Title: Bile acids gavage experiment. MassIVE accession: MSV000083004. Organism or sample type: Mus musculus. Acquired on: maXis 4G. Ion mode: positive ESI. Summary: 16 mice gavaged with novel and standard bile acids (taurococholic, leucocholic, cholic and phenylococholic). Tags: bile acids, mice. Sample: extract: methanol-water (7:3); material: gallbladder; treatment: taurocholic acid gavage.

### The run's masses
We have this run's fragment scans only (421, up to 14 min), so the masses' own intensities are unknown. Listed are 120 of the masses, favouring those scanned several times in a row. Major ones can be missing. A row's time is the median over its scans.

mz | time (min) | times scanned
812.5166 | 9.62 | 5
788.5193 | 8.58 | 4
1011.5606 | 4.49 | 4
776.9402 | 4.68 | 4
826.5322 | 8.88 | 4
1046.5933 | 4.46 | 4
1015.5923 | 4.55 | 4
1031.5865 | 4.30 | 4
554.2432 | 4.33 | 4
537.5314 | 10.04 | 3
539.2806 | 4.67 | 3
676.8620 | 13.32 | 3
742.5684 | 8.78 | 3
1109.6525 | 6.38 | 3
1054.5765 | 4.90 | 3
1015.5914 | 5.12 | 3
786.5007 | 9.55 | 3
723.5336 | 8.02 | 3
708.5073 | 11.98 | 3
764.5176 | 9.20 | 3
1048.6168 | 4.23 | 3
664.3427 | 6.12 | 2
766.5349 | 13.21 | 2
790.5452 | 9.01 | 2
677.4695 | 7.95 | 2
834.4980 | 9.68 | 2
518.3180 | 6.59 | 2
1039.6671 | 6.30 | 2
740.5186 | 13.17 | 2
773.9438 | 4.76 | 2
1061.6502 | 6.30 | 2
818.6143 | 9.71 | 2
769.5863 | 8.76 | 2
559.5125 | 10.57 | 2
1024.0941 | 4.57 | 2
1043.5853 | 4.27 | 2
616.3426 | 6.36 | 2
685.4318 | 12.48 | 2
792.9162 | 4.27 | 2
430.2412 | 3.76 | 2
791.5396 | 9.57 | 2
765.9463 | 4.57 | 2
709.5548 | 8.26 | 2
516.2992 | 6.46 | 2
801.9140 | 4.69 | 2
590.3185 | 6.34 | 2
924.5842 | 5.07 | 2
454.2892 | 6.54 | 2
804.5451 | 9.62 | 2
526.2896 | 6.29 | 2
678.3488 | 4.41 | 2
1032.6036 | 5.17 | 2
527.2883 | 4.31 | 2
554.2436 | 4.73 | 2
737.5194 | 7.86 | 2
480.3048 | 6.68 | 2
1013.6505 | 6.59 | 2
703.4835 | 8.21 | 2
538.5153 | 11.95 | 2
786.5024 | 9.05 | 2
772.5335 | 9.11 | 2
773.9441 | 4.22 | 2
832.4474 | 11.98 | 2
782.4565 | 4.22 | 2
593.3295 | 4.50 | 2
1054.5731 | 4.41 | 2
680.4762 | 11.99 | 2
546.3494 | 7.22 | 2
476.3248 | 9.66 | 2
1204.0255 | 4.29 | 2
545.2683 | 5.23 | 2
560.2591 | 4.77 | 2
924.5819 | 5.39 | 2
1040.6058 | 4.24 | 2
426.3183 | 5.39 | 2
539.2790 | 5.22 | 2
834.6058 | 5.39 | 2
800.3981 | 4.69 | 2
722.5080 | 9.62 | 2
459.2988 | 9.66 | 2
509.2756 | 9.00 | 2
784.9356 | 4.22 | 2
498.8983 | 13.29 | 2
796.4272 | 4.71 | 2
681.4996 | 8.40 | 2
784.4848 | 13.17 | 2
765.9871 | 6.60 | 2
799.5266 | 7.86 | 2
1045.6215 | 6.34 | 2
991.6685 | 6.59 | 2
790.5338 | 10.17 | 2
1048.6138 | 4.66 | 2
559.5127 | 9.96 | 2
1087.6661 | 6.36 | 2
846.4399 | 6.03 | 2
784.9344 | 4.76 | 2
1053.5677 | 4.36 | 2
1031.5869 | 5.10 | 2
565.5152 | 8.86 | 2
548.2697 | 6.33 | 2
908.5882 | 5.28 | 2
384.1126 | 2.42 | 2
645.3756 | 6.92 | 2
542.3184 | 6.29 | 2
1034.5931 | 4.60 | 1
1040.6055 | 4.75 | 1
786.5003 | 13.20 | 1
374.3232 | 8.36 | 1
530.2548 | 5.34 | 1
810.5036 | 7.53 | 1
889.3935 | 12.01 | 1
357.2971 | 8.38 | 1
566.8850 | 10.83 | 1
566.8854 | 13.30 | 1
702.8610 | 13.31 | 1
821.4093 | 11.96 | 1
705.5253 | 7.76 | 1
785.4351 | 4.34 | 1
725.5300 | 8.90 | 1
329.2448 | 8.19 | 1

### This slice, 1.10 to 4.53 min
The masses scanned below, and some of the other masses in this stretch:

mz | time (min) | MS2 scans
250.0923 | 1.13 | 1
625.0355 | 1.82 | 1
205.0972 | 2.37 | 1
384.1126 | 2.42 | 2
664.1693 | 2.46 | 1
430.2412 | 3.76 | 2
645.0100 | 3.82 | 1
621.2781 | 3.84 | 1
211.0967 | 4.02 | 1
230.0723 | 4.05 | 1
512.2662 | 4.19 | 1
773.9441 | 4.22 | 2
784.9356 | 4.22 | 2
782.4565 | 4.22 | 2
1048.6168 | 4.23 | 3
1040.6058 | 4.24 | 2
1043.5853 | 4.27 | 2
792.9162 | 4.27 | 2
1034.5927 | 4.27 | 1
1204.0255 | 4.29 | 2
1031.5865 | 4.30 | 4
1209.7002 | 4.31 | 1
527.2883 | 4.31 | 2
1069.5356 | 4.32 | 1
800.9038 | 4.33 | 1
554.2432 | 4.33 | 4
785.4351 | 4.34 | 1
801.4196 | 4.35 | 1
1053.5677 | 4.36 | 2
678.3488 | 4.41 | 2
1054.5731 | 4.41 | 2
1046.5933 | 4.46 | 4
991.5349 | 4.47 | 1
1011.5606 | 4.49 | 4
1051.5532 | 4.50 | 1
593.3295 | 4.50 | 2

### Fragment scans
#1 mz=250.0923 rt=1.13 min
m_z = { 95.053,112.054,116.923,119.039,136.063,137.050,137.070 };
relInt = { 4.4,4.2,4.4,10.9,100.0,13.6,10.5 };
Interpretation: Likely formula C10H11N5O3 ([M+H]+, ion C10H12N5O3+). A better scan would help confirm this. Confidence 0.79.
Ranked candidates for C10H11N5O3 [M+H]+: Nc1ncnc2c1ncn2C1OC(CO)C=C1O 0.09 | Nc1ncnc2c1ncn2C1C=C(O)C(CO)O1 (in silico) 0.05 | Nc1ncnc2c1ncn2C1OC(CO)C2OC21 0.03 | none of these 0.83

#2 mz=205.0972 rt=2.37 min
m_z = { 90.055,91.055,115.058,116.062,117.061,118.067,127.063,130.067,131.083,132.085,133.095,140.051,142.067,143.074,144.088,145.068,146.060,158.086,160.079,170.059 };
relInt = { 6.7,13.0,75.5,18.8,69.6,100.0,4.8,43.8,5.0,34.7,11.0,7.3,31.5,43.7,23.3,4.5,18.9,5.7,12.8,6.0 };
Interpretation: Ion formula probably C11H13N2O2+. A better scan would help confirm this. Much of the strong signal is not assigned to this ion.

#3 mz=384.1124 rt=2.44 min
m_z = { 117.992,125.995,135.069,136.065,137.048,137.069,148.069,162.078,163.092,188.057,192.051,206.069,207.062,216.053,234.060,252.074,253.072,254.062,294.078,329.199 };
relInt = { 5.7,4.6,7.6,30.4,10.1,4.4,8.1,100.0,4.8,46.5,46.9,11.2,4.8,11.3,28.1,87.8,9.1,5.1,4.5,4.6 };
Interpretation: [M+H]+ of S-N6-succinyladenosine (C14H17N5O8); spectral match. O=C(O)CC(Nc1ncnc2c1ncn2C1OC(CO)C(O)C1O)C(=O)O.
Fragment ions: 234.060 = C8H12NO7+ | 206.069 = C8H8N5O2+ | 188.057 = C8H6N5O+ | 162.078 = C7H8N5+

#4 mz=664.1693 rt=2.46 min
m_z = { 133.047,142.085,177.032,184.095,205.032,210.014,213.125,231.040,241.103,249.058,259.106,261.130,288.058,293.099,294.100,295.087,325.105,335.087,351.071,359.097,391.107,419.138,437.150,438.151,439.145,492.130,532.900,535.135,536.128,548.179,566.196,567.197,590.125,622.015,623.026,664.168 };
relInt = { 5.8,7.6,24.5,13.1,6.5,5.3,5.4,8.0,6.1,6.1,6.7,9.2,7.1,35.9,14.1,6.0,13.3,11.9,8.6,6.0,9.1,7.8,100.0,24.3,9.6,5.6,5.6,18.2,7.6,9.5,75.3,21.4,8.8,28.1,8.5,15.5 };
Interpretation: Precursor loses H3PO4 to 566.196, C5H7NO3 to 535.135.

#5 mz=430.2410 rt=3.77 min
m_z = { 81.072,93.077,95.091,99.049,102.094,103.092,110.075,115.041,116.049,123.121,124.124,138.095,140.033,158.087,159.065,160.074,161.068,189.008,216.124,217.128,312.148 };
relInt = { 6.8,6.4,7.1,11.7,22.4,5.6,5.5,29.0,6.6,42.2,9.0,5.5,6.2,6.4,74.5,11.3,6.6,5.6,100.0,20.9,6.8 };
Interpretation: Ion formula probably C21H36NO8+. A better scan would help confirm this. Confidence 0.78.
Fragment ions: 216.124 = C10H18NO4+ | 159.065 = C7H11O4+ | 140.033 = C6H6NO3+ | 116.049 = C8H6N+

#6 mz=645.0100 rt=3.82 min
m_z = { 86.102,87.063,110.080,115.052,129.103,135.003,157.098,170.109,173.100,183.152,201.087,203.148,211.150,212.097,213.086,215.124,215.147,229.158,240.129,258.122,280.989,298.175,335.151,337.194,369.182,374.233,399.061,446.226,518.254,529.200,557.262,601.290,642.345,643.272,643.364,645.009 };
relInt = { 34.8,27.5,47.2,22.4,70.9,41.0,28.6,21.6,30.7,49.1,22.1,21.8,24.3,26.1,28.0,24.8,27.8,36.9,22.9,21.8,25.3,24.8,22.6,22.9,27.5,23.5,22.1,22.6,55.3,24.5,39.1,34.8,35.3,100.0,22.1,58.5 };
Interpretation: By mass alone: 129.103 C6H13N2O+.

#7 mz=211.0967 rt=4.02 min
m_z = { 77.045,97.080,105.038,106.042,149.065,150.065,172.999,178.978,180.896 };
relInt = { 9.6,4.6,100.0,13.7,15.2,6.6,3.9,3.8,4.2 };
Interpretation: Ion formula C11H15O4+; adduct and structure open. A better scan would help confirm this. Much of the strong signal is not assigned to this ion.

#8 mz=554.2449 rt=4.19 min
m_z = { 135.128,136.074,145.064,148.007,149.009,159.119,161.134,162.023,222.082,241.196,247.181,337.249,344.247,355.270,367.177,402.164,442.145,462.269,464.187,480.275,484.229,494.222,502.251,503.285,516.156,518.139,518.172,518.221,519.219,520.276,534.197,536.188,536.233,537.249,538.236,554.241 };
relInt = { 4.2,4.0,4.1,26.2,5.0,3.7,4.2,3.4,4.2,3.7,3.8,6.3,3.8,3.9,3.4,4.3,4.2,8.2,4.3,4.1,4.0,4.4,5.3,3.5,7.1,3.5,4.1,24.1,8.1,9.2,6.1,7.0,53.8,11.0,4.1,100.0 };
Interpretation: Formula candidates: C30H34F2N3O5+ 0.17; C27H35F3N3O6+ 0.11.

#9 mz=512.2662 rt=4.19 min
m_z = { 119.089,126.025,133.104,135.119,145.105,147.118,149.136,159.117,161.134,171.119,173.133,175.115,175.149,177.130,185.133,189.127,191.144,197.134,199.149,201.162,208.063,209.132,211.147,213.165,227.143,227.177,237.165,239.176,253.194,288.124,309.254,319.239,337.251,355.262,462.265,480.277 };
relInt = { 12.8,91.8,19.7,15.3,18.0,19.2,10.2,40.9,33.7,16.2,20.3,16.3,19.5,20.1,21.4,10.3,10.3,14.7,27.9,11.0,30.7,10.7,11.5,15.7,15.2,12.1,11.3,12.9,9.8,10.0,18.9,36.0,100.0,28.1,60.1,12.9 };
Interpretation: Ion formula probably C26H42NO7S+. Confidence 0.59.
Fragment ions: 355.262 = C24H35O2+ | 337.251 = C24H33O+ | 253.194 = C19H25+ | 237.165 = C18H21+ | 227.143 = C16H19O+ | 213.165 = C16H21+ | 211.147 = C16H19+ | 209.132 = C16H17+ | 208.063 = C7H14NO4S+ | 199.149 = C15H19+ | 197.134 = C15H17+ | 191.144 = C13H19O+ | 189.127 = C13H17O+ | 185.133 = C14H17+ | 177.130 = C9H21OS+ | 175.149 = C13H19+ | 175.115 = C9H19OS+ | 173.133 = C13H17+ | 171.119 = C10H19S+ | 161.134 = C12H17+ | 159.117 = C12H15+ | 145.105 = C8H17S+ | 133.104 = C7H17S+ | 119.089 = C6H15S+

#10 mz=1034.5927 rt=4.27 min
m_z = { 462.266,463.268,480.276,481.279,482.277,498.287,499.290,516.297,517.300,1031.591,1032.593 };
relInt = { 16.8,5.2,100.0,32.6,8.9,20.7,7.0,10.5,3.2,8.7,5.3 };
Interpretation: Ion formula probably C46H92N5O16S2+. This ion alone may not settle the call. Confidence 0.55.

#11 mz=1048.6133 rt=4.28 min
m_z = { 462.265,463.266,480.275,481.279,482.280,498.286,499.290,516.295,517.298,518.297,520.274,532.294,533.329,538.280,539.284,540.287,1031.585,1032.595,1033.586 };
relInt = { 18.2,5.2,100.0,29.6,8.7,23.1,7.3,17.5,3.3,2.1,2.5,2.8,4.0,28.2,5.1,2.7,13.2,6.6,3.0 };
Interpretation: Ion formula C52H94N3O14S2+; adduct and structure open. This ion alone may not settle the call. Confidence 0.98.
Fragment ions: 1032.595 = C51H90N3O14S2+ loss of CH4 | 1031.585 = C52H91N2O14S2+ loss of NH3

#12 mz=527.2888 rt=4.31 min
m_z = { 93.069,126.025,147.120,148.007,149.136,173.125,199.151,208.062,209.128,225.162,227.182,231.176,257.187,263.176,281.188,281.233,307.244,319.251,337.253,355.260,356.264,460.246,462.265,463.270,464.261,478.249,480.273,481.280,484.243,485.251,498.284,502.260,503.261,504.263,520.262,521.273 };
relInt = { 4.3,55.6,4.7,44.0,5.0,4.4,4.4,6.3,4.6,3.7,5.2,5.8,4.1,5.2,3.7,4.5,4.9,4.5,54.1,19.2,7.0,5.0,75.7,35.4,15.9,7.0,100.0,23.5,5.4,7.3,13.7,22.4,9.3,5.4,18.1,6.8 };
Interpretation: Formula candidates: C30H43N2O4S+ 0.15.

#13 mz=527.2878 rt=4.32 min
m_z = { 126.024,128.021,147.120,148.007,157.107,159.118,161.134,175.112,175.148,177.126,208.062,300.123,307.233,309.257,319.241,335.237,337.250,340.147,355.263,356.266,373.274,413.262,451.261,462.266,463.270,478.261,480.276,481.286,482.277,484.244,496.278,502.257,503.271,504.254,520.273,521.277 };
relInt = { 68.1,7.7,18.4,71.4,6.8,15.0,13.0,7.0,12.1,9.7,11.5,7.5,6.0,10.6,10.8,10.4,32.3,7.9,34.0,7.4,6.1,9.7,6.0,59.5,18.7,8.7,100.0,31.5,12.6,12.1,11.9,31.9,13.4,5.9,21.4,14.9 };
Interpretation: Precursor loses CH2O2 to 481.286. By mass alone: 159.118 C12H15+.

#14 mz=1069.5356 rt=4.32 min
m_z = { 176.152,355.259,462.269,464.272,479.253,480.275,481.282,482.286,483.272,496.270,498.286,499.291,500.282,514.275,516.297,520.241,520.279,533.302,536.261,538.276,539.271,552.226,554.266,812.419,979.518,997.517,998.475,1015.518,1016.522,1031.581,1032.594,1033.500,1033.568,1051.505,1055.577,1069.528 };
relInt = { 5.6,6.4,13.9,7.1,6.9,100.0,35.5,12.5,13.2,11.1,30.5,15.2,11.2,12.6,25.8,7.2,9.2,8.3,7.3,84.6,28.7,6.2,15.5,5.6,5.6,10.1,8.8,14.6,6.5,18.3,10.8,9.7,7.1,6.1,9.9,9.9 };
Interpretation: Ion formula probably C52H90KN2O14S2+. This ion alone may not settle the call. Confidence 0.84.
Fragment ions: 1015.518 = C52H84KN2O11S2+ loss of 3 H2O | 998.475 = C48H81KNO14S2+ loss of C4H9N

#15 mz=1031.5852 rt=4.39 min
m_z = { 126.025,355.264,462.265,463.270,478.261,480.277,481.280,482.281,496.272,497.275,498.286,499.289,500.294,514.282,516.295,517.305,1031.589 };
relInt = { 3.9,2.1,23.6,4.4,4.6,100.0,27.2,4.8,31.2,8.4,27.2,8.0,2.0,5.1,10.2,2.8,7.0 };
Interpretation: Ion formula C52H91N2O14S2+; adduct and structure open. Confidence 1.00.

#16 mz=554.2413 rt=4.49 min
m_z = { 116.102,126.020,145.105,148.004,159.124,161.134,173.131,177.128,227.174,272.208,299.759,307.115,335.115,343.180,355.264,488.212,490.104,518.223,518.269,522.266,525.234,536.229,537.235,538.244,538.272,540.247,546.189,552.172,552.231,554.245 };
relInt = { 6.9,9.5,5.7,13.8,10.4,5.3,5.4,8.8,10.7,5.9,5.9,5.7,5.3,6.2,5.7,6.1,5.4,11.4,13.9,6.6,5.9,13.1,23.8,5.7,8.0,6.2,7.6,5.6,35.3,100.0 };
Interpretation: Precursor loses HCl to 518.269, 2 H2O to 518.223.

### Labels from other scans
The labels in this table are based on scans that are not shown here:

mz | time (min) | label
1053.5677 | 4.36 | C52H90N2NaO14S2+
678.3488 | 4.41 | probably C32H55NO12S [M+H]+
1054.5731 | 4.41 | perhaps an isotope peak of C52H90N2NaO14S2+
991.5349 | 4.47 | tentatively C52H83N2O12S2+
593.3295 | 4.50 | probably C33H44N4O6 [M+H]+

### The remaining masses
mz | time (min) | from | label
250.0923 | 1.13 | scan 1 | probably C10H11N5O3 [M+H]+
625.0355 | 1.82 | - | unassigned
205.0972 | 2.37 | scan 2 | tentatively C11H13N2O2+ (the spectrum may be mixed)
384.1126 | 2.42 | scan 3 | putatively S-N6-succinyladenosine, C14H17N5O8 [M+H]+
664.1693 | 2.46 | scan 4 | unassigned
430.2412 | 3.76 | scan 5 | tentatively C21H36NO8+
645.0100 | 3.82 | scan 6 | unassigned
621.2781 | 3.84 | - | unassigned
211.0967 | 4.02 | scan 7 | probably C11H15O4+ (the spectrum may be mixed)
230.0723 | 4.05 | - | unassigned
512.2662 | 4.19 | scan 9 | tentatively C26H42NO7S+
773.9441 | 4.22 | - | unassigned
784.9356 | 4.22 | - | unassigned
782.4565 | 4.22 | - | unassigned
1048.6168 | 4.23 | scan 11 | probably C52H94N3O14S2+
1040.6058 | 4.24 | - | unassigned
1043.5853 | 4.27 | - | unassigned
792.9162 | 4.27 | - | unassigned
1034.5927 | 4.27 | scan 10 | tentatively C46H92N5O16S2+
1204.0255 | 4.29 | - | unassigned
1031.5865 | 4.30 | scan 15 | C52H91N2O14S2+
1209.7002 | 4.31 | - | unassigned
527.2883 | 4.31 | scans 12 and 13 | unassigned
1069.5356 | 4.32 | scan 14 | tentatively C52H90KN2O14S2+
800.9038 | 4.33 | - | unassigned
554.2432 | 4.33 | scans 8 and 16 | unassigned
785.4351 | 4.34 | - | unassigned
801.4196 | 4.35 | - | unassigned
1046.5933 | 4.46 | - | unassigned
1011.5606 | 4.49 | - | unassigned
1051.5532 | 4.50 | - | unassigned